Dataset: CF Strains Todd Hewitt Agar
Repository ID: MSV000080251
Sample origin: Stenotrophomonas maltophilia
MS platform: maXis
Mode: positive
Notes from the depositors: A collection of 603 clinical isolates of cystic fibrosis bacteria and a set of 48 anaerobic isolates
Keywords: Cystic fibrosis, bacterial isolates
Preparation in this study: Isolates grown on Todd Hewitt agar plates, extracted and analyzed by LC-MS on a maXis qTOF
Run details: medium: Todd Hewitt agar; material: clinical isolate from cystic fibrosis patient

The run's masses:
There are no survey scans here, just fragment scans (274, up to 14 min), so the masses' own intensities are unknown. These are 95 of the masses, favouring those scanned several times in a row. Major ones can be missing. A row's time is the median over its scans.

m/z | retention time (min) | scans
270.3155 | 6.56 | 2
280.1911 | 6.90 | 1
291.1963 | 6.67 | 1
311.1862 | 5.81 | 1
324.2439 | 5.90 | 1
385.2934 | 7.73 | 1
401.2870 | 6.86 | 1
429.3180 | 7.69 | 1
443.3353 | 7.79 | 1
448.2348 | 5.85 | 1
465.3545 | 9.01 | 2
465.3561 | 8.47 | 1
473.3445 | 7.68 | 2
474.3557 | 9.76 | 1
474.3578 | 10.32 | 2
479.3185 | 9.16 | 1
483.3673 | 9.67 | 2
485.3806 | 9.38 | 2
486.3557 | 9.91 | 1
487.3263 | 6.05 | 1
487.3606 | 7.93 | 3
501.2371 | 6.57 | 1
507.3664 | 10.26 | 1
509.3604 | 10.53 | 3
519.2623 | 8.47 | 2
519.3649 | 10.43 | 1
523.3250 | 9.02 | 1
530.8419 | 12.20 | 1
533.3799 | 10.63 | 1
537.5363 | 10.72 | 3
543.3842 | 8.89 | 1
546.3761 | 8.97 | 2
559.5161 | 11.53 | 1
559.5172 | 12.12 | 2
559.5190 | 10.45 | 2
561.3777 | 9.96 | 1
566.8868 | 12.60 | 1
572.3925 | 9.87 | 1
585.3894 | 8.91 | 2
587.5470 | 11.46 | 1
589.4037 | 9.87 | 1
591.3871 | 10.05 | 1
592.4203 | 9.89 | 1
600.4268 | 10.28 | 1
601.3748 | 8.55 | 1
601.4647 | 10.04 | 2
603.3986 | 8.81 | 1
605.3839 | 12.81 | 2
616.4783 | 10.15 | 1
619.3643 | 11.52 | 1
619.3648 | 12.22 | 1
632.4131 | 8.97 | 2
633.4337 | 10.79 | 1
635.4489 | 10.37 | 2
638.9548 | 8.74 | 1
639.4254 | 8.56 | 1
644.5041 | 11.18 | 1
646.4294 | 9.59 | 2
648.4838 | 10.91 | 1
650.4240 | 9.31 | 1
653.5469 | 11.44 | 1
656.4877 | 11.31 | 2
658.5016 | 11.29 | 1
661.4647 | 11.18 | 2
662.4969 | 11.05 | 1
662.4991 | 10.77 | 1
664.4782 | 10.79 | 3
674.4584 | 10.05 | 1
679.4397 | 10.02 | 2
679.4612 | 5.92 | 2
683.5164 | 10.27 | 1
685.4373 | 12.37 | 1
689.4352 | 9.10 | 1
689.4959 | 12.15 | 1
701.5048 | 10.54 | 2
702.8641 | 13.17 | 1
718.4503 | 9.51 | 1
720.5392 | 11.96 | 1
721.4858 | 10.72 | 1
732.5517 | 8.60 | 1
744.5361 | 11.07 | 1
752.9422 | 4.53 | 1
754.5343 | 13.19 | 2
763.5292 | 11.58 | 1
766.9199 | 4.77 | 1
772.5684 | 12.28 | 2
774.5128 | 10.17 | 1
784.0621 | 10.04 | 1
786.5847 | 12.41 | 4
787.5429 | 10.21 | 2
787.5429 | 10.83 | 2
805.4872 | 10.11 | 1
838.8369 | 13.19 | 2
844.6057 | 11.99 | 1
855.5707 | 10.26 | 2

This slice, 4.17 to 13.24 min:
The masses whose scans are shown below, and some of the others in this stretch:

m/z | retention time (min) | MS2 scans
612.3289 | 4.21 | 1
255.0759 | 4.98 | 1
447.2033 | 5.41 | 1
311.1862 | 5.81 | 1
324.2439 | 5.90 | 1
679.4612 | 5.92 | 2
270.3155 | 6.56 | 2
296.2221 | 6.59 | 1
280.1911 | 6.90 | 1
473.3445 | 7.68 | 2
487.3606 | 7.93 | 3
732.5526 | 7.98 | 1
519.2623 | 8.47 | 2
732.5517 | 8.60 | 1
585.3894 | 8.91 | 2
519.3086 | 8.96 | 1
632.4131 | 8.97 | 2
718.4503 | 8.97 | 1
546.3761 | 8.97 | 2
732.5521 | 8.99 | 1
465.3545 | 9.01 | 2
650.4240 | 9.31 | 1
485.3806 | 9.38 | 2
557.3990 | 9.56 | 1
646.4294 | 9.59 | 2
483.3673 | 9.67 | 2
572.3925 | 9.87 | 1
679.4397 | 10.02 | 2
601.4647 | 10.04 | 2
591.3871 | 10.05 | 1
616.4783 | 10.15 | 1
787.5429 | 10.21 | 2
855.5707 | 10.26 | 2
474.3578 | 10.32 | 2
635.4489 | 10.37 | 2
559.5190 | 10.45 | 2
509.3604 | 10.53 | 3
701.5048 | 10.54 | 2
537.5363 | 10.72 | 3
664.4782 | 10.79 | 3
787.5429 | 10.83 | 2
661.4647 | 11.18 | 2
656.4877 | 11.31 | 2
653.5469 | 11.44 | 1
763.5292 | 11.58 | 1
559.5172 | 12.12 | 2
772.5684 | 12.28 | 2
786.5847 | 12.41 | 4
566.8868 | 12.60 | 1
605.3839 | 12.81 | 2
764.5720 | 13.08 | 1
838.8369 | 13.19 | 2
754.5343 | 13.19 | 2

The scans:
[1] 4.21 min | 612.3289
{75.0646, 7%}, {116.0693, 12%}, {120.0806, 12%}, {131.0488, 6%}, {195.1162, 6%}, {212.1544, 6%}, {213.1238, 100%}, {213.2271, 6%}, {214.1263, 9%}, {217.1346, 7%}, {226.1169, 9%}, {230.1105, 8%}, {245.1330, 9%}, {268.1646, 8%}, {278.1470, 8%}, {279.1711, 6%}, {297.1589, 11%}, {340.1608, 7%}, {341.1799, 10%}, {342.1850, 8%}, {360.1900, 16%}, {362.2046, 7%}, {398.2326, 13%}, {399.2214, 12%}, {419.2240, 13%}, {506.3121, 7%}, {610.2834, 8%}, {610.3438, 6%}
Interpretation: Small ions: 120.0806 C8H10N+, 116.0693 C5H10NO2+.

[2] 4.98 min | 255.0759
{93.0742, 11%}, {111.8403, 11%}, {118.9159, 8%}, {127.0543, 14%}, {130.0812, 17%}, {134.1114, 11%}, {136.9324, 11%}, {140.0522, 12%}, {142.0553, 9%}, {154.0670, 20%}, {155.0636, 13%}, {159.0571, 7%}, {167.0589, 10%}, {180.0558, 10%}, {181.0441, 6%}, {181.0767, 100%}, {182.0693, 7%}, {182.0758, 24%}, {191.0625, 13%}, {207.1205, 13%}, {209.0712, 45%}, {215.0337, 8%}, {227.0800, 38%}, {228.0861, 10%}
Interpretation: C14H11N2O3+; most likely C14H10N2O3 as [M+H]+. No structure assigned. Confidence 0.73.
Peaks: m/z 127.0543 C10H7+; m/z 167.0589 C11H7N2+ loss of C3H4O3; m/z 181.0767 C12H9N2+ loss of C2H2O3; m/z 209.0712 C13H9N2O+ loss of CH2O2; m/z 227.0800 C13H11N2O2+ loss of CO

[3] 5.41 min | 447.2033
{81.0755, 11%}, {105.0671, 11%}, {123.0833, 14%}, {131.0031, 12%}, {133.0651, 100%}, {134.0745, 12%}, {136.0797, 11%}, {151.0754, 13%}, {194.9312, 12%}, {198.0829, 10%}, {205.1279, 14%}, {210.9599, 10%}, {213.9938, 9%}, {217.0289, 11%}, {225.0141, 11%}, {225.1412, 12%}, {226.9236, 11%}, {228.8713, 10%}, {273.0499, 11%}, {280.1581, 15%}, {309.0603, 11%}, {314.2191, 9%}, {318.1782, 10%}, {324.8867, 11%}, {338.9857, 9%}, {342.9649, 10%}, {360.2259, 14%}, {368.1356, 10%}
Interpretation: Tentative composition C24H31O8+. This scan alone may not settle the call. Much of the strong signal is not assigned to this ion.

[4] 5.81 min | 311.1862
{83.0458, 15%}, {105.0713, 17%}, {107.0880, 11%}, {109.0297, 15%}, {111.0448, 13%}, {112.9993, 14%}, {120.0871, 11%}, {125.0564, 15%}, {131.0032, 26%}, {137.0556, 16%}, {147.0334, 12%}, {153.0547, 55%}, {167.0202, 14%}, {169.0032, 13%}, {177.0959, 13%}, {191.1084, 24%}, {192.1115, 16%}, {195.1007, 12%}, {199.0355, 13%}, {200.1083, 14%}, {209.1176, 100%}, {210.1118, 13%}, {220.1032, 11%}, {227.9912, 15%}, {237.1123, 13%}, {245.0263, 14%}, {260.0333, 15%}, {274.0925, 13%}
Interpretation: Tentative composition C17H27O5+. This scan alone may not settle the call. Much of the strong signal is not assigned to this ion.

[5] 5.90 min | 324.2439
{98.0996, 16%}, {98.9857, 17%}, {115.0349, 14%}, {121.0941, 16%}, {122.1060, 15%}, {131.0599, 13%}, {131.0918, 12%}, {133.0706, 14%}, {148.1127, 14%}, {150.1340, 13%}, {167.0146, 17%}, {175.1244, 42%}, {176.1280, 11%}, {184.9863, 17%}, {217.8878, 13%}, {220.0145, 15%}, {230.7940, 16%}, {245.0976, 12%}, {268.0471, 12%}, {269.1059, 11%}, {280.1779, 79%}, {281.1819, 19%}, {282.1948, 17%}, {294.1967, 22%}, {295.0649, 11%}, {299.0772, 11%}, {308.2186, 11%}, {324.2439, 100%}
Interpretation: Tentatively 4-[4-(diethylamino)benzenecarboximidoyl]-N,N-diethylaniline, CCN(CC)c1ccc(C(=N)c2ccc(N(CC)CC)cc2)cc1 (C21H29N3, [M+H]+). Much of the strong signal is not assigned to this ion.

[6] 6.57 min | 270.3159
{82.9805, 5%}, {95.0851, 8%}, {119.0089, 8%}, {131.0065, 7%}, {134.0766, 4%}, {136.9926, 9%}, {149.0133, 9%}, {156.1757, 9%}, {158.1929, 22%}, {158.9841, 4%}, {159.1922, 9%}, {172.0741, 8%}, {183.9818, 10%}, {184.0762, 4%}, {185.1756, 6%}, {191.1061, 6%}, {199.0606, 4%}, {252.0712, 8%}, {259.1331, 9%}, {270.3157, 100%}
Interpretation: Tentative composition C18H40N+. This scan alone may not settle the call.

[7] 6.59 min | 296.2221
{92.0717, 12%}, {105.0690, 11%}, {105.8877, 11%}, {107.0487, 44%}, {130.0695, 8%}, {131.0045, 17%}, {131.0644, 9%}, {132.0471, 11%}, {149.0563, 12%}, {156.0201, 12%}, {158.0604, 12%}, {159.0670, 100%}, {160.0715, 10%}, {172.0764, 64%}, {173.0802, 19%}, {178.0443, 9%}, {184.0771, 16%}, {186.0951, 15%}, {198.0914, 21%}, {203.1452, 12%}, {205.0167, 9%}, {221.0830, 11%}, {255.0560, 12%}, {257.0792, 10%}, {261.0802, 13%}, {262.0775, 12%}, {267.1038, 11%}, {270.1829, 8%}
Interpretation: Tentative composition C17H30NO3+. Much of the strong signal is not assigned to this ion.

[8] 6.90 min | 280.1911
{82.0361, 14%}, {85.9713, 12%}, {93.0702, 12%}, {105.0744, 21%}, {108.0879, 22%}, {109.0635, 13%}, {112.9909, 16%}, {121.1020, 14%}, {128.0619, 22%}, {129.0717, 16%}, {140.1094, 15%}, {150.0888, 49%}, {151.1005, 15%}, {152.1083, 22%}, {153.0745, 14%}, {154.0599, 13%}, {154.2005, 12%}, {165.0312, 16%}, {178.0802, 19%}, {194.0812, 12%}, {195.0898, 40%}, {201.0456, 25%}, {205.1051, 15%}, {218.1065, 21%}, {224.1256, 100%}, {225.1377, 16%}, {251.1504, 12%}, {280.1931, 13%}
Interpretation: C16H26NO3+; most likely C16H25NO3 as [M+H]+. No structure assigned. Much of the strong signal is not assigned to this ion.

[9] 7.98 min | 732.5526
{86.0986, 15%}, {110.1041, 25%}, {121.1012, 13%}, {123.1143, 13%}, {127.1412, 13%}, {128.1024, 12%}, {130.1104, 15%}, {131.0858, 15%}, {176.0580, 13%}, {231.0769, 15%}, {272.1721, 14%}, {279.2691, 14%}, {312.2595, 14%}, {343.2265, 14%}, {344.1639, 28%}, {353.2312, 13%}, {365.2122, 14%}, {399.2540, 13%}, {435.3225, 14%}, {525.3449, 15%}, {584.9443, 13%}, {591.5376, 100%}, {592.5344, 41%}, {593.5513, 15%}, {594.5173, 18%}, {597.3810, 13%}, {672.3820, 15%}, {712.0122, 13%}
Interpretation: [M+H]+ of PE 35:1, C40H78NO8P (rule-based lipid annotation).
Peaks: m/z 121.1012 C9H13+; m/z 131.0858 C10H11+; m/z 231.0769 C10H16O4P+; m/z 279.2691 C19H35O+; m/z 343.2265 C22H31O3+; m/z 353.2312 C20H33O5+; m/z 435.3225 C23H48O5P+; m/z 591.5376 C38H71O4+; m/z 593.5513 C38H73O4+; m/z 594.5173 C33H73NO5P+

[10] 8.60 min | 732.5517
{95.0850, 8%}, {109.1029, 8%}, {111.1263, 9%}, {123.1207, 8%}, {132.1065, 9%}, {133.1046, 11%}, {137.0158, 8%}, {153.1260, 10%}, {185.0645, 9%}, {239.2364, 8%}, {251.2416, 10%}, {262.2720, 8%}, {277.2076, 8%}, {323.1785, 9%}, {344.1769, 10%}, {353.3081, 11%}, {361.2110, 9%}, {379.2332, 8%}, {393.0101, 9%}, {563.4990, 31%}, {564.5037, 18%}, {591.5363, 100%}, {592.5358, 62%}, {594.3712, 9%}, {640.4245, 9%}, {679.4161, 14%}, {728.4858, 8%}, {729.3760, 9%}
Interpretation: Fragments are those of a phosphatidylethanolamine. Mass fits PE 35:1, C40H78NO8P, as [M+H]+.
Peaks: m/z 95.0850 C7H11+; m/z 153.1260 C10H17O+; m/z 239.2364 C16H31O+; m/z 361.2110 C18H34O5P+; m/z 563.4990 C36H67O4+; m/z 591.5363 C38H71O4+; m/z 592.5358 C34H75NO4P+

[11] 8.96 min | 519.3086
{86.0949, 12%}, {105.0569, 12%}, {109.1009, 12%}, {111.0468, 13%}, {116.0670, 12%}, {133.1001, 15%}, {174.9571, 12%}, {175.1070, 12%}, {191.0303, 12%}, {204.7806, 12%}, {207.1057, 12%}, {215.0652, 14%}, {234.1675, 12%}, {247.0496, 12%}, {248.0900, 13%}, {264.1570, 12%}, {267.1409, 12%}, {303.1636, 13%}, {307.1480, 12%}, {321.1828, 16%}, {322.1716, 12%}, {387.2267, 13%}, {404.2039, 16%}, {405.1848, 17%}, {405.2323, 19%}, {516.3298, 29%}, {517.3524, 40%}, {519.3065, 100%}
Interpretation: Small ions: 109.1009 C8H13+, 86.0949 C5H12N+. Possible markers: 86.0949 (leucine or isoleucine immonium).

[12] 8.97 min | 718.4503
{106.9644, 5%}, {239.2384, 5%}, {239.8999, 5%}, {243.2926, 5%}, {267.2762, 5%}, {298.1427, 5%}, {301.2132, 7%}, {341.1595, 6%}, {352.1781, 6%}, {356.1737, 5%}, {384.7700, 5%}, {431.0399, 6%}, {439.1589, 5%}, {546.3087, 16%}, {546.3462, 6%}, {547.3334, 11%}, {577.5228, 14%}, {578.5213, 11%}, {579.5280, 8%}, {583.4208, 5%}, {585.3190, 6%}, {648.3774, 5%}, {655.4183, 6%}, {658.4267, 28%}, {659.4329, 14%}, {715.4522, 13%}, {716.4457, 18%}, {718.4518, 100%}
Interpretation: Neutral losses: C2H4O2 to 658.4267.

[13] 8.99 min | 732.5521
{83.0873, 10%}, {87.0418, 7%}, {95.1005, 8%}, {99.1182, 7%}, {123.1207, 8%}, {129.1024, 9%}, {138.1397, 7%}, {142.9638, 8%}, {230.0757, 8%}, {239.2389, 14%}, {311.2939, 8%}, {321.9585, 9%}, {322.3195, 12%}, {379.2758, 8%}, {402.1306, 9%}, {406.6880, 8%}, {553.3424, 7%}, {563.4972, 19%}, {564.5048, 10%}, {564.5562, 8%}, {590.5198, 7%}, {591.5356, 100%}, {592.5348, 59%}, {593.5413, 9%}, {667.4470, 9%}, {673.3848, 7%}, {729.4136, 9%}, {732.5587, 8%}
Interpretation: PE 35:1, C40H78NO8P, [M+H]+; phosphatidylethanolamine by its class-specific fragments.
Peaks: m/z 311.2939 C20H39O2+; m/z 591.5356 C38H71O4+; m/z 732.5587 C40H79NO8P+ (precursor)

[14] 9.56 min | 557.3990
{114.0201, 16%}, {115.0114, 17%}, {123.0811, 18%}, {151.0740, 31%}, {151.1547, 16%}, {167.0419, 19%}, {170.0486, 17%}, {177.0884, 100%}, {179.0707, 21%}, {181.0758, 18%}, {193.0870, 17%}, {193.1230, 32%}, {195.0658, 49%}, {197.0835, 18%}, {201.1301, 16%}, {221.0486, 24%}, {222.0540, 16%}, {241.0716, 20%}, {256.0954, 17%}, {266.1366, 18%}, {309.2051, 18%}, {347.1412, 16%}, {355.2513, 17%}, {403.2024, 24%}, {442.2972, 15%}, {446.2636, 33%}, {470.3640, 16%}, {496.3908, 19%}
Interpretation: Small ions: 123.0811 C8H11O+.

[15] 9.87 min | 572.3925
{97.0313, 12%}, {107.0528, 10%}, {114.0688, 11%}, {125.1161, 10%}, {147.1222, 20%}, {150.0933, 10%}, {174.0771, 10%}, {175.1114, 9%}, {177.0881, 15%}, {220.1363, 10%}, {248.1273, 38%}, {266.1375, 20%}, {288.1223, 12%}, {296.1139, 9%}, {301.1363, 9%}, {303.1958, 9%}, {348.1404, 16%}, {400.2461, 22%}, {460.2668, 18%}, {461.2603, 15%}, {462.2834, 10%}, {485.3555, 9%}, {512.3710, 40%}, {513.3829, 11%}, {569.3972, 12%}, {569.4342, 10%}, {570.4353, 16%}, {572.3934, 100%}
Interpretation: Neutral losses: C2H4O2 to 512.3710. Small ions: 147.1222 C5H15N4O+.

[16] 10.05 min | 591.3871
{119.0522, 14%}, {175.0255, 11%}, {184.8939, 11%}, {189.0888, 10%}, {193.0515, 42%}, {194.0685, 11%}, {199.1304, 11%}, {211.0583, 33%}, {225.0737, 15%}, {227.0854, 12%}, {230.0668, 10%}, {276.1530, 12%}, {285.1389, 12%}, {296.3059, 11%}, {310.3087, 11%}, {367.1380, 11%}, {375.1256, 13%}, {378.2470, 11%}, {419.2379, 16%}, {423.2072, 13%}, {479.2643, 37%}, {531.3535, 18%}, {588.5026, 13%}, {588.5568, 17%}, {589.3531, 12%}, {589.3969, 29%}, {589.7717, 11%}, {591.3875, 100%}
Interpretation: Tentative composition C34H55O8+.

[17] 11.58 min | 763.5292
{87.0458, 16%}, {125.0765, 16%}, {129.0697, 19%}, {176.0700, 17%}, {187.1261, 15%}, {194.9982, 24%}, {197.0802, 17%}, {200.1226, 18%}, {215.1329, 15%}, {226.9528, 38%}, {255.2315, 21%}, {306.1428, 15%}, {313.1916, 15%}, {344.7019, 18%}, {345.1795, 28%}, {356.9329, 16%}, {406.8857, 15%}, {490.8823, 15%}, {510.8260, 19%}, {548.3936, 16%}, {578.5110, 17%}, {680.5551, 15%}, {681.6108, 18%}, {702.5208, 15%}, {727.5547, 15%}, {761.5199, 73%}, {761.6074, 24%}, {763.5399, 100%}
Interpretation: Neutral losses: HCl to 727.5547. Small ions: 129.0697 C10H9+.

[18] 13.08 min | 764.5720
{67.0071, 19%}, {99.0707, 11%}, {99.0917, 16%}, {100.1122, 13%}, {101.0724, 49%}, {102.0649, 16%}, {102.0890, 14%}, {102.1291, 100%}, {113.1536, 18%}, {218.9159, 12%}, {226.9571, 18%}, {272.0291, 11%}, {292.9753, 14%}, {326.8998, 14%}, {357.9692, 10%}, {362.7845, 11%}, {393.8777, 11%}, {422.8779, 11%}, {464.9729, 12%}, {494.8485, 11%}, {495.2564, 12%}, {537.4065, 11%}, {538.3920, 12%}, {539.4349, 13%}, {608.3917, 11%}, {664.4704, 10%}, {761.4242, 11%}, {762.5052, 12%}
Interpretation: Small ions: 102.0649 C3H8N3O+, 100.1122 C6H14N+, 99.0917 C5H11N2+.

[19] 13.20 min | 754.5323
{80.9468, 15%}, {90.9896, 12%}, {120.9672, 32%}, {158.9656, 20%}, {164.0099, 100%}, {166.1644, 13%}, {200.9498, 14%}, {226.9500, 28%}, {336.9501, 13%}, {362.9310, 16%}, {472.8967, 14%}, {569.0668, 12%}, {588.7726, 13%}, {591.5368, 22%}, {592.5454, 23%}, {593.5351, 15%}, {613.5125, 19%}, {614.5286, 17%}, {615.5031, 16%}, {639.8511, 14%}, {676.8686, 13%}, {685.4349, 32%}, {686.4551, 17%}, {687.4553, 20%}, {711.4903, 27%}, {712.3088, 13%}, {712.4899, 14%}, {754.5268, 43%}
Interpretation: Tentative composition C40H78NNaO8P+. This ion alone may not settle the call.

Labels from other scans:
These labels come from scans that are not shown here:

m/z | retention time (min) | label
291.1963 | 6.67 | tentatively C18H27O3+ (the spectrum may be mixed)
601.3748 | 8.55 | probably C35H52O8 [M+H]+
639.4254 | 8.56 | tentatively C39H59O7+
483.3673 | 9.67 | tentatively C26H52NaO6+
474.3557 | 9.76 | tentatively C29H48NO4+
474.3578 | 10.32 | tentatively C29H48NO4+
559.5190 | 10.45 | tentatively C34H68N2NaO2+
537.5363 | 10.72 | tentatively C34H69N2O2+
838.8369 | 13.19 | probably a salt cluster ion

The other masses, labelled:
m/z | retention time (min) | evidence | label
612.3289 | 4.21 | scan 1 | not assigned
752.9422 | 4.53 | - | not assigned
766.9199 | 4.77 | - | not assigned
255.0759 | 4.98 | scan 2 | probably C14H10N2O3 [M+H]+
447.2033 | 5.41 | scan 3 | tentatively C24H31O8+ (the spectrum may be mixed)
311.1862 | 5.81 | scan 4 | tentatively C17H27O5+ (the spectrum may be mixed)
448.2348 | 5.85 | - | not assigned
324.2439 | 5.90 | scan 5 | tentatively 4-[4-(diethylamino)benzenecarboximidoyl]-N,N-diethylaniline, C21H29N3 [M+H]+ (the spectrum may be mixed), usually a lab contaminant
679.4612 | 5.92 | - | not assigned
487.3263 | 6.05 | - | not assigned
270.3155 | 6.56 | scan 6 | tentatively C18H40N+
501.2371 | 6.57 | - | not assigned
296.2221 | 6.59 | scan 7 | tentatively C17H30NO3+ (the spectrum may be mixed)
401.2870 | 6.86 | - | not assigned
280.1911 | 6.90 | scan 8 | probably C16H25NO3 [M+H]+ (the spectrum may be mixed)
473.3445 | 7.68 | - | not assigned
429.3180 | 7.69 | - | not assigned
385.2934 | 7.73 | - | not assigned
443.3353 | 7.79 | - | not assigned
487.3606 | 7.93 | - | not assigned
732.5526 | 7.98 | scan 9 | PE 35:1, C40H78NO8P [M+H]+
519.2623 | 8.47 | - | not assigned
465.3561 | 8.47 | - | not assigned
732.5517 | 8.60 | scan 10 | PE 35:1, C40H78NO8P [M+H]+
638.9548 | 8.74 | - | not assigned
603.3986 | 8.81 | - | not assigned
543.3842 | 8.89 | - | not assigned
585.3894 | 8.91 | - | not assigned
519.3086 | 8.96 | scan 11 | not assigned
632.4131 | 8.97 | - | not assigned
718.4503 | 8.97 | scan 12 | not assigned
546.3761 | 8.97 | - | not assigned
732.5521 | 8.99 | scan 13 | PE 35:1, C40H78NO8P [M+H]+
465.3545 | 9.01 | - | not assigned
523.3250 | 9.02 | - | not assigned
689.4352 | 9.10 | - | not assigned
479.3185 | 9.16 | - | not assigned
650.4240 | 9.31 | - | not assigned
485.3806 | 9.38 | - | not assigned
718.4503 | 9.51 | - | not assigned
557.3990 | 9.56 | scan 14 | not assigned
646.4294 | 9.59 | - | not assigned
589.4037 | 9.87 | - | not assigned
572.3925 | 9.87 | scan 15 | not assigned
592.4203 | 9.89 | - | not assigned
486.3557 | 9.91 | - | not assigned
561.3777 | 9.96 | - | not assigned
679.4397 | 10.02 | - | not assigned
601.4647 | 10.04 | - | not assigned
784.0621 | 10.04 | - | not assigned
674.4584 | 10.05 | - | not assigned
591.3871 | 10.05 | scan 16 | tentatively C34H55O8+
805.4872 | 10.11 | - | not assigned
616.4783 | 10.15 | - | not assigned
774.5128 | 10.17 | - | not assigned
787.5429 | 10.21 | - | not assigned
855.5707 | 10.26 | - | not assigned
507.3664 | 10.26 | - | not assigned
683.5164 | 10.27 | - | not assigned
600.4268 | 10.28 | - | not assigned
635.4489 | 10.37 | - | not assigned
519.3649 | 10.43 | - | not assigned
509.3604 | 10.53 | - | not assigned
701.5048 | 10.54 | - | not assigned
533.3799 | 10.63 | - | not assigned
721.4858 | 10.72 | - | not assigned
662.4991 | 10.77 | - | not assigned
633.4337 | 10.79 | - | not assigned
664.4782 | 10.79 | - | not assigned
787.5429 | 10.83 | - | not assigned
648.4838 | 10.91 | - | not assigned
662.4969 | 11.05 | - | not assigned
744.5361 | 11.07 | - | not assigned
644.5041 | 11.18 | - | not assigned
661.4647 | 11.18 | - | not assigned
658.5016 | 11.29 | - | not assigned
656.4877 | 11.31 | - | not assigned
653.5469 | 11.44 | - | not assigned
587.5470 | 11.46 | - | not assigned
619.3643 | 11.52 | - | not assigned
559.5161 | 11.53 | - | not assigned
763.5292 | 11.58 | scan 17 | not assigned
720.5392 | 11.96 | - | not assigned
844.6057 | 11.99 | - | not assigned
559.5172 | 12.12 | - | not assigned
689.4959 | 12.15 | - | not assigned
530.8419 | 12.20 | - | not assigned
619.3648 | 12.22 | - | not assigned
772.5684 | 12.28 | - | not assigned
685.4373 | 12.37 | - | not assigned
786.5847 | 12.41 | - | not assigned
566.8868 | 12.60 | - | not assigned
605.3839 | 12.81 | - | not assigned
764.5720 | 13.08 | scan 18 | not assigned
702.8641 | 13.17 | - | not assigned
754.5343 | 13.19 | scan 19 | tentatively C40H78NNaO8P+